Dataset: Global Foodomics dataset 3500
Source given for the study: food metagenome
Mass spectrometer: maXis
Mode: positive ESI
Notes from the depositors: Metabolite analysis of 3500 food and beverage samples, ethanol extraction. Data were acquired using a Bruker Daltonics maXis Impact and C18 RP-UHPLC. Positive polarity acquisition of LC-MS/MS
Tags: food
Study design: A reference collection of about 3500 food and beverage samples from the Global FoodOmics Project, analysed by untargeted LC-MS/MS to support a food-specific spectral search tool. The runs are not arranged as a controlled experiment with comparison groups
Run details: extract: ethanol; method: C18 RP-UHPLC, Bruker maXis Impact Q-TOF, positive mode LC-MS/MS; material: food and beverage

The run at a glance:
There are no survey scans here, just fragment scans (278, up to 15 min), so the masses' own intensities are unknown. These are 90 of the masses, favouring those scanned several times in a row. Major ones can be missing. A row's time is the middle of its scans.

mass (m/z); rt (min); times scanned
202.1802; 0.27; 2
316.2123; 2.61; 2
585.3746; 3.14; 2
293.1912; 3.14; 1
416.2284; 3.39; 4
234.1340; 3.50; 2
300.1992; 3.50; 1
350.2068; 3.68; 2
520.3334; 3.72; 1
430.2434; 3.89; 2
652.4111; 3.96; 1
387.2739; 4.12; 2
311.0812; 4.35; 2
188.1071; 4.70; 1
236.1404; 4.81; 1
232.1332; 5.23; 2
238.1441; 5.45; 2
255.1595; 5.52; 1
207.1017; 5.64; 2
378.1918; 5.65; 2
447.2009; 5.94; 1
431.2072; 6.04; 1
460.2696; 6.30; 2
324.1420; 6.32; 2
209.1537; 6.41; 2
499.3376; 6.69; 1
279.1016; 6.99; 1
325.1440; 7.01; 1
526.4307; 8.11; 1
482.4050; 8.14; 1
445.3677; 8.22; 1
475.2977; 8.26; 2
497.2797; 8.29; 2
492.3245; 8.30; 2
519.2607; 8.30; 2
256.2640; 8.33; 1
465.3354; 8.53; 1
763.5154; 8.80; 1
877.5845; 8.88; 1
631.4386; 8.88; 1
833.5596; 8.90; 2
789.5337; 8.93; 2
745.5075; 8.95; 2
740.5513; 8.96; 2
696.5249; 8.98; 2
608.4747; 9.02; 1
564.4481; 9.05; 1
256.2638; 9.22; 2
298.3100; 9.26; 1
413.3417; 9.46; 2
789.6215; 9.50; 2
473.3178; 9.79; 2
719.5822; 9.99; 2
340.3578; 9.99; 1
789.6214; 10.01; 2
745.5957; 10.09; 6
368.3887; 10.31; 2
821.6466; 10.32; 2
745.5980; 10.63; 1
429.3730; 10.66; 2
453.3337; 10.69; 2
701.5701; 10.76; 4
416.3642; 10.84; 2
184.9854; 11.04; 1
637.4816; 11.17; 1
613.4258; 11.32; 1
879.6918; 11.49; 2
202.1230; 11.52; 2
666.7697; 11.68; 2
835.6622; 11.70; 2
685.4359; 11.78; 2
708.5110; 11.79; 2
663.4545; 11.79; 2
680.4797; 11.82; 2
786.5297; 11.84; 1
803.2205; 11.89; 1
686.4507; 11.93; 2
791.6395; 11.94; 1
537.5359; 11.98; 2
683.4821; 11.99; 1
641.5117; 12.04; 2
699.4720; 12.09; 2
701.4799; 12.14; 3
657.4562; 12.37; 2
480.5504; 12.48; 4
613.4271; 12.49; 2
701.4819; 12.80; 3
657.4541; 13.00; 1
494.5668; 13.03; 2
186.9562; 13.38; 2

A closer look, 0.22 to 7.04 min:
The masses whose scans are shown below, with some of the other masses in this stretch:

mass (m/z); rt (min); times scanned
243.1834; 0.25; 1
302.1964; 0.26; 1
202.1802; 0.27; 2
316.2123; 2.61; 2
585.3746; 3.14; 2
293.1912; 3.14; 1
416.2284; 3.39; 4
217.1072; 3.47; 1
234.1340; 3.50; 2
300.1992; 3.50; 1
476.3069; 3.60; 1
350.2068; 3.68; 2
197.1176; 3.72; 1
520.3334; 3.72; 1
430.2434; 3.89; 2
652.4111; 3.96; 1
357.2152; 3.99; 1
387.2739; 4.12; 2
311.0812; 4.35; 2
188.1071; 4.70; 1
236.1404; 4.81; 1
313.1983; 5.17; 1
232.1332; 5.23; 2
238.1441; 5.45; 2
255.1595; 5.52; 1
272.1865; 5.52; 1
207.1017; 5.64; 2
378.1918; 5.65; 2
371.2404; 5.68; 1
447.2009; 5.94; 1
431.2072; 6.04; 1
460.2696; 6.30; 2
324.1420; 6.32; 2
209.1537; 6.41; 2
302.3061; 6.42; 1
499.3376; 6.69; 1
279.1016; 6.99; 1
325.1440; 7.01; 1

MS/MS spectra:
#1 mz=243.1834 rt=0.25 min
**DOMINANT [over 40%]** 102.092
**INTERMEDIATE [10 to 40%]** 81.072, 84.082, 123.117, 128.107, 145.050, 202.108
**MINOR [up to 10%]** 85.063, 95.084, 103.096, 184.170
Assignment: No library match. Formula: undetermined. Small ions: 123.117 C9H15+, 102.092 C5H12NO+, 84.082 C5H10N+.

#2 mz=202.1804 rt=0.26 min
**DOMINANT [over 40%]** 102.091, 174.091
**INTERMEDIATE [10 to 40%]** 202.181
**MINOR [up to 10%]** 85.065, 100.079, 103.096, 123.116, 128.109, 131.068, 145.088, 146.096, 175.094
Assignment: Ion formula probably C11H24NO2+.

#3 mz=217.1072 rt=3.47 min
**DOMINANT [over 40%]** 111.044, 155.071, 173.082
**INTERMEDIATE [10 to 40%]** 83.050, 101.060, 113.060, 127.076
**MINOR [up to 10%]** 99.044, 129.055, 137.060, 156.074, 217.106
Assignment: Composition C10H17O5+; not identified further.
Peaks: m/z 83.050 C5H7O+; m/z 99.044 C5H7O2+; m/z 101.060 C5H9O2+; m/z 111.044 C6H7O2+; m/z 113.060 C6H9O2+; m/z 127.076 C7H11O2+ (loss of C3H6O3); m/z 129.055 C6H9O3+ (loss of C4H8O2); m/z 137.060 C8H9O2+; m/z 155.071 C8H11O3+ (loss of C2H6O2); m/z 173.082 C8H13O4+ (loss of C2H4O); m/z 217.106 C10H17O5+ (precursor)

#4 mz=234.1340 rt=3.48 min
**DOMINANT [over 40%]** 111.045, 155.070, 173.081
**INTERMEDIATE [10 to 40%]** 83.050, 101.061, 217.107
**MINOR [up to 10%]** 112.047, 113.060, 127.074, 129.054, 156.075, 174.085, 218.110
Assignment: Composition C10H20NO5+; not identified further.
Peaks: m/z 83.050 C5H7O+; m/z 101.061 C5H9O2+; m/z 111.045 C6H7O2+; m/z 113.060 C6H9O2+; m/z 129.054 C6H9O3+; m/z 155.070 C8H11O3+; m/z 173.081 C8H13O4+ (loss of C2H7NO); m/z 217.107 C10H17O5+ (loss of NH3)

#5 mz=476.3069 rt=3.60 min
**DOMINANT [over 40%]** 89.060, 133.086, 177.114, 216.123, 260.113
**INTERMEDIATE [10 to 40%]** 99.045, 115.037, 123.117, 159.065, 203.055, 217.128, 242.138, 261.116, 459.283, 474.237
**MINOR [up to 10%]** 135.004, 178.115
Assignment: Composition C20H46NO11+; not identified further. Likely class: Organooxygen compounds.
Peaks: m/z 89.060 C4H9O2+; m/z 123.117 C9H15+; m/z 133.086 C6H13O3+; m/z 159.065 C7H11O4+; m/z 203.055 C8H11O6+; m/z 216.123 C10H18NO4+; m/z 260.113 C11H18NO6+; m/z 459.283 C20H43O11+ (loss of NH3)

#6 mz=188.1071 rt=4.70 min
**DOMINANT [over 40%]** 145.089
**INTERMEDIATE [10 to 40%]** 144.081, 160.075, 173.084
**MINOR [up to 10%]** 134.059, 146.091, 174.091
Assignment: Likely formula C12H13NO ([M+H]+, ion C12H14NO+). A better scan would help confirm this.
Peaks: m/z 144.081 C10H10N+ (loss of C2H4O); m/z 145.089 C10H11N+•; m/z 173.084 C11H11NO+•; m/z 174.091 C11H12NO+ (loss of CH2)

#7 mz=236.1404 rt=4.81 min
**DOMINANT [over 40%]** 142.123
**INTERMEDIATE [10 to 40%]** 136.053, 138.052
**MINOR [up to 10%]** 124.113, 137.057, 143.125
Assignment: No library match. Formula candidates: C12H18N3O2+, score 0.08. Small ions: 142.123 C8H16NO+.

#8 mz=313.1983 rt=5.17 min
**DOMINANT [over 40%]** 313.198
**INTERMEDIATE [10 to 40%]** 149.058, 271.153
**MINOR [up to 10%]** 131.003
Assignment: Ion formula probably C15H30NaO5+.
Peaks: m/z 271.153 C12H24NaO5+ (loss of C3H6); m/z 313.198 C15H30NaO5+ (precursor)

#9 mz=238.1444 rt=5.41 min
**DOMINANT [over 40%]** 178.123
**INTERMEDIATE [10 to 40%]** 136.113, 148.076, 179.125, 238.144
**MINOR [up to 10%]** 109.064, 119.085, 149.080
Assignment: Likely formula C13H19NO3 ([M+H]+, ion C13H20NO3+).
Peaks: m/z 109.064 C7H9O+; m/z 119.085 C9H11+; m/z 136.113 C9H14N+; m/z 148.076 C9H10NO+ (loss of C4H10O2); m/z 178.123 C11H16NO+ (loss of C2H4O2); m/z 238.144 C13H20NO3+ (precursor)

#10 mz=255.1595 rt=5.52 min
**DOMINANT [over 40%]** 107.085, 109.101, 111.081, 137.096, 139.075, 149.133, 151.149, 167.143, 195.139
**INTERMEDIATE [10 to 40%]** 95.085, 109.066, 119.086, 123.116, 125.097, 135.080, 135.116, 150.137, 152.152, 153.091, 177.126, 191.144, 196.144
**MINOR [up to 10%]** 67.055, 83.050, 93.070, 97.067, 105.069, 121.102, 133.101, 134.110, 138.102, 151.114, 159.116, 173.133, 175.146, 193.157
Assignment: Composition C14H23O4+; not identified further.
Peaks: m/z 93.070 C7H9+; m/z 95.085 C7H11+; m/z 105.069 C8H9+; m/z 107.085 C8H11+; m/z 109.101 C8H13+; m/z 111.081 C7H11O+; m/z 119.086 C9H11+; m/z 121.102 C9H13+; m/z 123.116 C9H15+; m/z 125.097 C8H13O+; m/z 133.101 C10H13+; m/z 135.080 C9H11O+; m/z 135.116 C10H15+; m/z 137.096 C9H13O+; m/z 139.075 C8H11O2+; m/z 149.133 C11H17+; m/z 151.149 C11H19+; m/z 153.091 C9H13O2+; m/z 167.143 C11H19O+ (loss of C3H4O3); m/z 173.133 C13H17+; m/z 191.144 C13H19O+ (loss of CH2O2 + H2O); m/z 195.139 C12H19O2+ (loss of C2H4O2)

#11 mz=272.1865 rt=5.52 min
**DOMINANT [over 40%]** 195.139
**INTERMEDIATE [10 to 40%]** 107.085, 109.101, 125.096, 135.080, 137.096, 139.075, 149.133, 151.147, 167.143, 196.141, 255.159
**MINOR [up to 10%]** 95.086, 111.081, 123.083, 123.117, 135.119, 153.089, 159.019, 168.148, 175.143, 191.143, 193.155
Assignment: Likely formula C14H22O4 ([M+NH4]+, ion C14H26NO4+).
Peaks: m/z 95.086 C7H11+; m/z 107.085 C8H11+; m/z 109.101 C8H13+; m/z 111.081 C7H11O+; m/z 123.117 C9H15+; m/z 125.096 C8H13O+; m/z 135.080 C9H11O+; m/z 137.096 C9H13O+; m/z 139.075 C8H11O2+; m/z 149.133 C11H17+; m/z 167.143 C11H19O+; m/z 191.143 C13H19O+; m/z 195.139 C12H19O2+ (loss of C2H7NO2); m/z 255.159 C14H23O4+ (loss of NH3)

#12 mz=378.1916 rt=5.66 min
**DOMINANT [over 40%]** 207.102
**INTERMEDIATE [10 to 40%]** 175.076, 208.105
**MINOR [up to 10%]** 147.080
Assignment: Likely formula C20H24O6 ([M+NH4]+, ion C20H28NO6+).
Possible structures for C20H24O6 [M+NH4]+ (probability): 0.18 COc1cc(C2CC(C)c3cc(OC)c(O)c(OC)c32)cc(OC)c1O; 0.09 COc1cc(C=CC(C)c2cc(OC)c(O)c(OC)c2)cc(OC)c1O; 0.03 COc1cc(C2CCCc3cc(OC)c(O)c(OC)c32)cc(OC)c1O (in silico); 0.70 none of these
Peaks: m/z 147.080 C10H11O+; m/z 175.076 C11H11O2+; m/z 207.102 C12H15O3+

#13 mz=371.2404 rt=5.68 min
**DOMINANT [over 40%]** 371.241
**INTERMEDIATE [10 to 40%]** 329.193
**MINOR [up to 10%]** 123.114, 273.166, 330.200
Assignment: Composition C18H36NaO6+; not identified further.
Peaks: m/z 273.166 C12H26NaO5+ (loss of C6H10O); m/z 329.193 C15H30NaO6+ (loss of C3H6); m/z 371.241 C18H36NaO6+ (precursor)

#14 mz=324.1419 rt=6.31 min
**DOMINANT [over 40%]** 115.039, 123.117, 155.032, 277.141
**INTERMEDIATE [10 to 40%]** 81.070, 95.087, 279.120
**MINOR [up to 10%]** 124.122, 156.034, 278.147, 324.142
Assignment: Likely formula C14H23NO6 ([M+Na]+, ion C14H23NNaO6+). Likely class: Fatty Acyls.
Peaks: m/z 81.070 C6H9+; m/z 115.039 C5H7O3+; m/z 123.117 C9H15+; m/z 155.032 C5H8NaO4+; m/z 279.120 C13H20NaO5+ (loss of CH3NO); m/z 324.142 C14H23NNaO6+ (precursor)

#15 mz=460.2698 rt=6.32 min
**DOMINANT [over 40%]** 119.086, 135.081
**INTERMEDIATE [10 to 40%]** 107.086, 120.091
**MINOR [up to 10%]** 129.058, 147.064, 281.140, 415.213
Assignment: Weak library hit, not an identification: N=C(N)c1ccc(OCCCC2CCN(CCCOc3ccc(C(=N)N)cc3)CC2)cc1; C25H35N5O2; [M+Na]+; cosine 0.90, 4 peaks. Formula candidates: C26H38NO6+, score 0.85. Under C26H38NO6+: assigned ions: 415.213 C24H31O6+, 135.081 C9H11O+, 119.086 C9H11+, 107.086 C8H11+.

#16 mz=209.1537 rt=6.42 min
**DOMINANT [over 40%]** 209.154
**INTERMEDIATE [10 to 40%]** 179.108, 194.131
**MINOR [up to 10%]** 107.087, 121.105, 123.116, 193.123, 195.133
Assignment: Composition C13H21O2+; not identified further. A better scan would help confirm this.

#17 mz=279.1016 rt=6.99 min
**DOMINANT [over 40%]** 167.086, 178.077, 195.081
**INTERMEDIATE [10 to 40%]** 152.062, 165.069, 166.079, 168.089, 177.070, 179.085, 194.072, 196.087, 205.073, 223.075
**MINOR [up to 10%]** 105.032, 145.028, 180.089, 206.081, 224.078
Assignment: Composition C18H15O3+; not identified further.
Peaks: m/z 145.028 C9H5O2+; m/z 152.062 C12H8+•; m/z 166.079 C13H10+•; m/z 167.086 C13H11+; m/z 177.070 C14H9+; m/z 178.077 C14H10+•; m/z 179.085 C14H11+; m/z 194.072 C14H10O+•; m/z 195.081 C14H11O+ (loss of C4H4O2); m/z 223.075 C15H11O2+ (loss of C3H4O)

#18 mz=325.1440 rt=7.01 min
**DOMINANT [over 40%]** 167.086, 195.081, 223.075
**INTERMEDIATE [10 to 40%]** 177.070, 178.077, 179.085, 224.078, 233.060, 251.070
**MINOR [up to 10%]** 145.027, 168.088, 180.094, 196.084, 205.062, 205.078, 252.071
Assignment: Composition C20H21O4+; not identified further.
Peaks: m/z 167.086 C13H11+; m/z 177.070 C14H9+; m/z 178.077 C14H10+•; m/z 179.085 C14H11+; m/z 195.081 C14H11O+; m/z 223.075 C15H11O2+; m/z 251.070 C16H11O3+ (loss of C4H10O)

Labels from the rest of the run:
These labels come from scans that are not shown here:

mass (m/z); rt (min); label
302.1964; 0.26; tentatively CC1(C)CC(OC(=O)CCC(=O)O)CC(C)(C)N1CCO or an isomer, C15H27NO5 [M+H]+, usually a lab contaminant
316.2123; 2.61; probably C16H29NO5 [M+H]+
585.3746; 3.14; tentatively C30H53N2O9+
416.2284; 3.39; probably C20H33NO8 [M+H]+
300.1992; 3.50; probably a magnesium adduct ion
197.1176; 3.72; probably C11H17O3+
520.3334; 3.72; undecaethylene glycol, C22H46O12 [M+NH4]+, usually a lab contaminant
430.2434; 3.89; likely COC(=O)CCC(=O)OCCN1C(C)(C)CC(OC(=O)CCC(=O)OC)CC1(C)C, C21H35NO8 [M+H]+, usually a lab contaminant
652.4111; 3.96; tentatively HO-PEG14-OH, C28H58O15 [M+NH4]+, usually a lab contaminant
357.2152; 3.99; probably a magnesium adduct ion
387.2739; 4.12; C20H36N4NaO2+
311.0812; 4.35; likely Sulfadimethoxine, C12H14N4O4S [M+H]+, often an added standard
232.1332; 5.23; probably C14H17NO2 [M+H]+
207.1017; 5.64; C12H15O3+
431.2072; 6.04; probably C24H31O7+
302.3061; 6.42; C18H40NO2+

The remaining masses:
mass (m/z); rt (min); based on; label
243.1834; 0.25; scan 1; unassigned
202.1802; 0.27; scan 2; tentatively C11H24NO2+
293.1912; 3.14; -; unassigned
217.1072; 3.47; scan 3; C10H17O5+
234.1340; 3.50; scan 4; C10H20NO5+
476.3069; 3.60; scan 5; C20H46NO11+
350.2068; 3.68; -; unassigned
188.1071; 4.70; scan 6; probably C12H13NO [M+H]+
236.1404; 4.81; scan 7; unassigned
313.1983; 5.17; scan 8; tentatively C15H30NaO5+
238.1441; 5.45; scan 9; probably C13H19NO3 [M+H]+
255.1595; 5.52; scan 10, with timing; probably [M+H]+ of the molecule that gives 272.1865 (C14H22O4)
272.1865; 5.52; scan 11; probably C14H22O4 [M+NH4]+
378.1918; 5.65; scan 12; probably C20H24O6 [M+NH4]+
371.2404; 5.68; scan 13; C18H36NaO6+
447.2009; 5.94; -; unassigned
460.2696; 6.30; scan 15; unassigned
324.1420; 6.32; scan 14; probably C14H23NO6 [M+Na]+
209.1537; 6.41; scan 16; probably C13H21O2+
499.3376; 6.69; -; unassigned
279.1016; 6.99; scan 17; C18H15O3+
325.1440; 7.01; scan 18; C20H21O4+

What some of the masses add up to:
- At 5.52 min, 2 masses probably come from one molecule, C14H22O4: 272.1865 [M+NH4]+ and 255.1595 [M+H]+.